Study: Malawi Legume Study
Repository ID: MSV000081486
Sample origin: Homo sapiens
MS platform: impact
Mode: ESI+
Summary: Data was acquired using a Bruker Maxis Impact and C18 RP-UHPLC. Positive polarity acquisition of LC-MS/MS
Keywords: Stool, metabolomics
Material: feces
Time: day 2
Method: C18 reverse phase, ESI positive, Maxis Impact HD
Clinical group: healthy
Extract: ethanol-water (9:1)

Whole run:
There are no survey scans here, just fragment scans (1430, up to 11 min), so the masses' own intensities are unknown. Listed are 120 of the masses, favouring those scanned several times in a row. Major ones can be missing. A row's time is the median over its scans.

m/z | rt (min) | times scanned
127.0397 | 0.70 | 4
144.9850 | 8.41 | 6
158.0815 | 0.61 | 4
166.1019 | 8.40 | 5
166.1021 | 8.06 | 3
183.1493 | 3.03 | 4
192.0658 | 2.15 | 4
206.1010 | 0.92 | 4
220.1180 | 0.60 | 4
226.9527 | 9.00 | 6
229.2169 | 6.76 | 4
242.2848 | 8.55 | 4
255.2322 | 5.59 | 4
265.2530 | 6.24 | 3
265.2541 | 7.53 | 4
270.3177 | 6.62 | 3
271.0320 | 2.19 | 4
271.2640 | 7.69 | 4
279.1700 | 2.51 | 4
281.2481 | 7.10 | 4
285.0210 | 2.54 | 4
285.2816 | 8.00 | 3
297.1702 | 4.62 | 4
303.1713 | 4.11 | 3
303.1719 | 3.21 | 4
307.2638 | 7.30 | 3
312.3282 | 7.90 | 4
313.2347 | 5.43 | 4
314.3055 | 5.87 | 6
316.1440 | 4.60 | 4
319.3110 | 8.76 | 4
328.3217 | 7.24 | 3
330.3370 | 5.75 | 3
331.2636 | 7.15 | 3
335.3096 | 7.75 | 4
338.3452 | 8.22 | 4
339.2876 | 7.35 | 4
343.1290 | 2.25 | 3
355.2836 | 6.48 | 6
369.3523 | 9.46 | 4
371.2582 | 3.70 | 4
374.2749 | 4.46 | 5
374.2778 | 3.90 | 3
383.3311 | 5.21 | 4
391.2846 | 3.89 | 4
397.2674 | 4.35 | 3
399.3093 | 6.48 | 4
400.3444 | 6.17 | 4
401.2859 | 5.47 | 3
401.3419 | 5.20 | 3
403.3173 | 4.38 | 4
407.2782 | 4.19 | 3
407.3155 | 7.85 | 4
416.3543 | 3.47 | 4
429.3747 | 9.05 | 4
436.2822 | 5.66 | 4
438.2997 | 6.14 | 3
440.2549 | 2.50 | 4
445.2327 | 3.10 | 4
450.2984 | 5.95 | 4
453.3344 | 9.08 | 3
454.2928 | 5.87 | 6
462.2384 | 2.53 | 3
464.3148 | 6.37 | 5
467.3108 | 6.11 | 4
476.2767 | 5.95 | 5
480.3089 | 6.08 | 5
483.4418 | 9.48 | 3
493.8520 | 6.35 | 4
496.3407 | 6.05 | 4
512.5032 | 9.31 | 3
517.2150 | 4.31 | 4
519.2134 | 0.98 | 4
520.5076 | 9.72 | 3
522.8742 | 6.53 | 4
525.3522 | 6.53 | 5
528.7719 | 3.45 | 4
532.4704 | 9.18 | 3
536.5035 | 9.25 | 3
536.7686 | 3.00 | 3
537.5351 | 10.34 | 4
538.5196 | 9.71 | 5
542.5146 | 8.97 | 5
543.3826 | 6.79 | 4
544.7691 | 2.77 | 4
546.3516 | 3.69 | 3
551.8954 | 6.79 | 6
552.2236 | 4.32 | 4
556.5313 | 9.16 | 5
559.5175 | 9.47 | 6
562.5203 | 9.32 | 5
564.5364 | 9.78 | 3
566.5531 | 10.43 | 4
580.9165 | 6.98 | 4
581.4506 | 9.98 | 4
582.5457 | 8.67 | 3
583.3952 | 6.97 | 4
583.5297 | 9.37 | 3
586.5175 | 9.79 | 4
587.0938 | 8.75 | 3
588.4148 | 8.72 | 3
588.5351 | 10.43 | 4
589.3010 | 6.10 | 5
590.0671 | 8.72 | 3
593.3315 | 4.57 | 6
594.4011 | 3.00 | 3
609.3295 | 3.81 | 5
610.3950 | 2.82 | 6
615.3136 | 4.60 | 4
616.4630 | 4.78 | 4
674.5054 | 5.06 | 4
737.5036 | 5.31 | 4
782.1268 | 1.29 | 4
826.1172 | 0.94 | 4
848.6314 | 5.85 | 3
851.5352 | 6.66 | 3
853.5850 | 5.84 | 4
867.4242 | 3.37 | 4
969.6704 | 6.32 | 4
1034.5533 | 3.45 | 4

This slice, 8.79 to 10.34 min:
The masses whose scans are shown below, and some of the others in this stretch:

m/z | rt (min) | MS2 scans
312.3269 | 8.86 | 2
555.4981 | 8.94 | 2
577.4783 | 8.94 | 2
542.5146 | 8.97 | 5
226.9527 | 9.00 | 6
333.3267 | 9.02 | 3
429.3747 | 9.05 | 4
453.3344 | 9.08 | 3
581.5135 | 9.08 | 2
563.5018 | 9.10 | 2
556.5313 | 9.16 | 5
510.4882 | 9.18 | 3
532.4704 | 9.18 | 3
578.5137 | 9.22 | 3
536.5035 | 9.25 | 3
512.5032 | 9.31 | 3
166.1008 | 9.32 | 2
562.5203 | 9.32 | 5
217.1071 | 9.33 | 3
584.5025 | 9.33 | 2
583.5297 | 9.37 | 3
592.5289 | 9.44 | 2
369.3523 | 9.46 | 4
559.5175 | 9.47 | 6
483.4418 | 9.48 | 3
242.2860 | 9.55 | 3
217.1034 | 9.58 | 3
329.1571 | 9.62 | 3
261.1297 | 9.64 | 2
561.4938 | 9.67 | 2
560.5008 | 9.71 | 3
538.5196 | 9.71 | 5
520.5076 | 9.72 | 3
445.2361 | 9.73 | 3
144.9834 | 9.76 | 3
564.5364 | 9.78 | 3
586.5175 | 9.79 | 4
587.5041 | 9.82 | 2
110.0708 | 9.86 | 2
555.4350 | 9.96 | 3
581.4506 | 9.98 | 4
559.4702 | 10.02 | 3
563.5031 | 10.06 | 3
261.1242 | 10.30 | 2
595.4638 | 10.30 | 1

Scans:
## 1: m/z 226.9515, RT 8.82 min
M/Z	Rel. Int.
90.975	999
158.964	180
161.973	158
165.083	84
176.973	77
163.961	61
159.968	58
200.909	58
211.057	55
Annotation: Reads as salt cluster ion. Confidence 0.80.

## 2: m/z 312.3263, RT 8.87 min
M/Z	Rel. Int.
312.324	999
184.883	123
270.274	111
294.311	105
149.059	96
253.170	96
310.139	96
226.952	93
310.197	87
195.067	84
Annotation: Tentative composition C20H42NO+. This scan alone may not settle the call.

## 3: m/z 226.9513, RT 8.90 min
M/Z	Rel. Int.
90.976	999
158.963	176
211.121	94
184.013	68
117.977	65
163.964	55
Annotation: Reads as salt cluster ion. This scan alone may not settle the call. Confidence 0.95.

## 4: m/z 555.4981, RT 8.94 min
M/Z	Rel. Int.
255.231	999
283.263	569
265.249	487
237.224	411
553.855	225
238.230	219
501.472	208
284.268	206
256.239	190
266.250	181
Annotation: Tentatively 11-(11-hydroxyhexadecanoyloxy)octadecanoic acid, CCCCCCCC(CCCCCCCCCC(=O)O)OC(=O)CCCCCCCCCC(O)CCCCC or a related isomer (C34H66O5, [M+H]+). Confidence 0.52.
Peak assignments:
501.472 C34H61O2+
283.263 C18H35O2+
255.231 C16H31O2+
237.224 C16H29O+

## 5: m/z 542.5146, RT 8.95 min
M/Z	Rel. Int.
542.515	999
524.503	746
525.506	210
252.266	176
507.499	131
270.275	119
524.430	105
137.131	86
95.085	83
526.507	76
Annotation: Tentative composition C33H68NO4+. Confidence 0.73.
Peak assignments:
542.515 precursor
524.503 C33H66NO3+
252.266 C17H34N+
137.131 C10H17+
95.085 C7H11+

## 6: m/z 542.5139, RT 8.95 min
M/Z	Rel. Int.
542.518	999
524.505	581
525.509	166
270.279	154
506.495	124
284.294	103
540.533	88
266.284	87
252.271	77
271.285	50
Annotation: C33H68NO4+; most likely C33H67NO4 as [M+H]+. No structure assigned. Confidence 0.98. Class: Sphingolipids.
Peak assignments:
542.518 precursor
524.505 C33H66NO3+
506.495 C33H64NO2+
284.294 C18H38NO+
270.279 C17H36NO+
266.284 C18H36N+
252.271 C17H34N+

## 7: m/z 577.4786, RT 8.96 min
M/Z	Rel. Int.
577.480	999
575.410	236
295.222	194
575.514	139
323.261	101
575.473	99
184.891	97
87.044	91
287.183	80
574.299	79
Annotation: Elutes with scan 4, and together they fit one molecule, C34H66O5, as [M+H]+ there and [M+Na]+ here. Without that clue: Tentative composition C36H65O5+. This scan alone may not settle the call.

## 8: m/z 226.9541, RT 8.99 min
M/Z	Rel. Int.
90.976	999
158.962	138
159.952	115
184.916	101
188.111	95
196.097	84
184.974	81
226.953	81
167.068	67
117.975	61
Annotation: Reads as salt cluster ion. This scan alone may not settle the call. Confidence 0.92.

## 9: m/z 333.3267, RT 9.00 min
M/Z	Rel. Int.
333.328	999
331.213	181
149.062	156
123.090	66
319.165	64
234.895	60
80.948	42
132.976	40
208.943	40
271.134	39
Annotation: Tentative composition C22H41N2+. This scan alone may not settle the call.

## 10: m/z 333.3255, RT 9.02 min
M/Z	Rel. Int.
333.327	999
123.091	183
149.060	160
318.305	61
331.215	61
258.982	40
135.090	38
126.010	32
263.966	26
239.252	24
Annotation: Composition C22H41N2+; not identified further. This scan alone may not settle the call.

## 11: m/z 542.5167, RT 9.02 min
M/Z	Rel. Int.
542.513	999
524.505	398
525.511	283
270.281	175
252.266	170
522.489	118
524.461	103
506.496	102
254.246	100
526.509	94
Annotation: Probably Cer 33:0;O3, C33H67NO4, as [M+H]+. Confidence 0.74.
Peak assignments:
542.513 precursor
524.505 C33H66NO3+
506.496 C33H64NO2+
270.281 C17H36NO+
254.246 C16H32NO+
252.266 C17H34N+

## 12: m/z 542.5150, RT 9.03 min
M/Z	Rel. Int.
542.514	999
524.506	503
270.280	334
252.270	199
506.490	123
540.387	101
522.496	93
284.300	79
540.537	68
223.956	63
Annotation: C33H68NO4+; most likely C33H67NO4 as [M+H]+. No structure assigned. Confidence 0.79.
Peak assignments:
542.514 precursor
524.506 C33H66NO3+
506.490 C33H64NO2+
270.280 C17H36NO+
252.270 C17H34N+

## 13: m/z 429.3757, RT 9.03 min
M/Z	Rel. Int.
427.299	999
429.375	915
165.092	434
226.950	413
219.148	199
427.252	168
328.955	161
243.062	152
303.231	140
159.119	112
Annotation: Composition C29H49O2+; not identified further. This scan alone may not settle the call. Much of the strong signal is not assigned to this ion.

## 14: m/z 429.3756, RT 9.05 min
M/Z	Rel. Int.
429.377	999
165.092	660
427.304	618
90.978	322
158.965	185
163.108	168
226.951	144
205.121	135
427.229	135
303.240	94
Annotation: Composition C29H49O2+; not identified further. This scan alone may not settle the call.

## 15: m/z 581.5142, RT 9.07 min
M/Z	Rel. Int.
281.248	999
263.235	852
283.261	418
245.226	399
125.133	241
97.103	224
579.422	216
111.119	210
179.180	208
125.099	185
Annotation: Tentative composition C36H69O5+. Confidence 0.53.
Peak assignments:
283.261 C18H35O2+
281.248 C18H33O2+
263.235 C18H31O+
245.226 C18H29+
179.180 C13H23+
125.133 C9H17+
97.103 C7H13+

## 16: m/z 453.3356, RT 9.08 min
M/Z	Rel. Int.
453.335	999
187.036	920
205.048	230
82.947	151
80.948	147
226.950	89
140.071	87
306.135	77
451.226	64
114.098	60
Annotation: Tentative composition C30H45O3+. This scan alone may not settle the call. Much of the strong signal is not assigned to this ion.

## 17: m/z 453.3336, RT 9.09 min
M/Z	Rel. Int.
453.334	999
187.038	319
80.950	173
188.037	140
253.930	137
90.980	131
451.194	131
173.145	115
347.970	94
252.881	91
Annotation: Tentative composition C30H45O3+. This scan alone may not settle the call.

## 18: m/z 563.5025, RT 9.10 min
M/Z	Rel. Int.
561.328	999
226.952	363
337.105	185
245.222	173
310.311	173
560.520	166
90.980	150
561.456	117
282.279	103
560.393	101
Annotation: Tentative composition C36H67O4+. This scan alone may not settle the call. Much of the strong signal is not assigned to this ion.

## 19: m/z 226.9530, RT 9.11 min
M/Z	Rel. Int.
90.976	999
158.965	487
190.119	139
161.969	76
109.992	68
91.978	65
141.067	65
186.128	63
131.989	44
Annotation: Reads as salt cluster ion. Confidence 0.80.

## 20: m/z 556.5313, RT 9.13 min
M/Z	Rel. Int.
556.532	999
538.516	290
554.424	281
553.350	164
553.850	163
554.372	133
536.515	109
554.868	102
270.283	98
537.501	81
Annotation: Tentative composition C34H70NO4+.

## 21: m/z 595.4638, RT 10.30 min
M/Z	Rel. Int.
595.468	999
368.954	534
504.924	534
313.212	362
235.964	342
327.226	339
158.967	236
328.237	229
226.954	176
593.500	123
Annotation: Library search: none. No confident formula.

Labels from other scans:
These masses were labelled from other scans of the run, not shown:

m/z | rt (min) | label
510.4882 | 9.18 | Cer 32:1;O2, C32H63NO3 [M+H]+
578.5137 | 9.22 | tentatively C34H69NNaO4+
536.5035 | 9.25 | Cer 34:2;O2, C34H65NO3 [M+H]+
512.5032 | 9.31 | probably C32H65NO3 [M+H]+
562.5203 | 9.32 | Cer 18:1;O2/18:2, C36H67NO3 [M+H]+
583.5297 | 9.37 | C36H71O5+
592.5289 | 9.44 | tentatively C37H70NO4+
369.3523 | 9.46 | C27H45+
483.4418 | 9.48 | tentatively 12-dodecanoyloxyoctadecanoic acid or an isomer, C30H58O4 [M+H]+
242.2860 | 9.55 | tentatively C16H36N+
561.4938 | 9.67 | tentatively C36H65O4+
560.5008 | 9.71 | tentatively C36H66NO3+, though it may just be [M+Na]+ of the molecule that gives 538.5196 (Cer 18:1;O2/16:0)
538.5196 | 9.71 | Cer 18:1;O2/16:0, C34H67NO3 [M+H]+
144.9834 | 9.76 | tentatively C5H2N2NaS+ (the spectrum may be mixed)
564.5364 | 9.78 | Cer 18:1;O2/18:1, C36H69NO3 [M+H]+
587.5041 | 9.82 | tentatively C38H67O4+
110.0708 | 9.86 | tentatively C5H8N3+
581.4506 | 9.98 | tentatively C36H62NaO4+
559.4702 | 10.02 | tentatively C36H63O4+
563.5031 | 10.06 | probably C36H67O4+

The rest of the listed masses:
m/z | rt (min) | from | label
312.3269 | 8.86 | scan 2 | tentatively C20H42NO+
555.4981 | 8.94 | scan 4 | tentatively 11-(11-hydroxyhexadecanoyloxy)octadecanoic acid or an isomer, C34H66O5 [M+H]+
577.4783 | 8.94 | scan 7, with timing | tentatively C36H65O5+, though it may just be [M+Na]+ of the molecule that gives 555.4981 (C34H66O5)
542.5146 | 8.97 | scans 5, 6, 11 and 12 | likely Cer 33:0;O3, C33H67NO4 [M+H]+
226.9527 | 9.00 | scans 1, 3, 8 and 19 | probably a salt cluster ion
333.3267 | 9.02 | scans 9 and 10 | tentatively C22H41N2+
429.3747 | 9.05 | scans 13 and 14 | probably C29H49O2+ (the spectrum may be mixed)
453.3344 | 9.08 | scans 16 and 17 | tentatively C30H45O3+ (the spectrum may be mixed)
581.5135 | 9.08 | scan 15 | tentatively C36H69O5+
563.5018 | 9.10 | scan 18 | tentatively C36H67O4+ (the spectrum may be mixed)
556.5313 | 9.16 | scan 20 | tentatively C34H70NO4+
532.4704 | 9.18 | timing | probably [M+Na]+ of the molecule that gives 510.4882 (Cer 32:1;O2)
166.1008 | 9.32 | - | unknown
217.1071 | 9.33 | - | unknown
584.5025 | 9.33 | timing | probably [M+Na]+ of the molecule that gives 562.5203 (Cer 18:1;O2/18:2)
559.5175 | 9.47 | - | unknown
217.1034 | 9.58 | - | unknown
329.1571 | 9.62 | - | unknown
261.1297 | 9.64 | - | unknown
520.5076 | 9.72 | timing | probably [M+H-H2O]+ of the molecule that gives 538.5196 (Cer 18:1;O2/16:0)
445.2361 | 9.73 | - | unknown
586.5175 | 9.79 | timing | probably [M+Na]+ of the molecule that gives 564.5364 (Cer 18:1;O2/18:1)
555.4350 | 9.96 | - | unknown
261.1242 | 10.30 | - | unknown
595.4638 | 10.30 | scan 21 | unknown

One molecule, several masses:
- At 9.18 min, 2 masses probably come from one molecule, Cer 32:1;O2 (C32H63NO3): 510.4882 [M+H]+ and 532.4704 [M+Na]+.
- At 9.32 min, 2 masses probably come from one molecule, Cer 18:1;O2/18:2 (C36H67NO3): 562.5203 [M+H]+ and 584.5025 [M+Na]+.
- At 9.71 min, 2 masses probably come from one molecule, Cer 18:1;O2/16:0 (C34H67NO3): 538.5196 [M+H]+ and 520.5076 [M+H-H2O]+.
- At 9.78 min, 2 masses probably come from one molecule, Cer 18:1;O2/18:1 (C36H69NO3): 564.5364 [M+H]+ and 586.5175 [M+Na]+.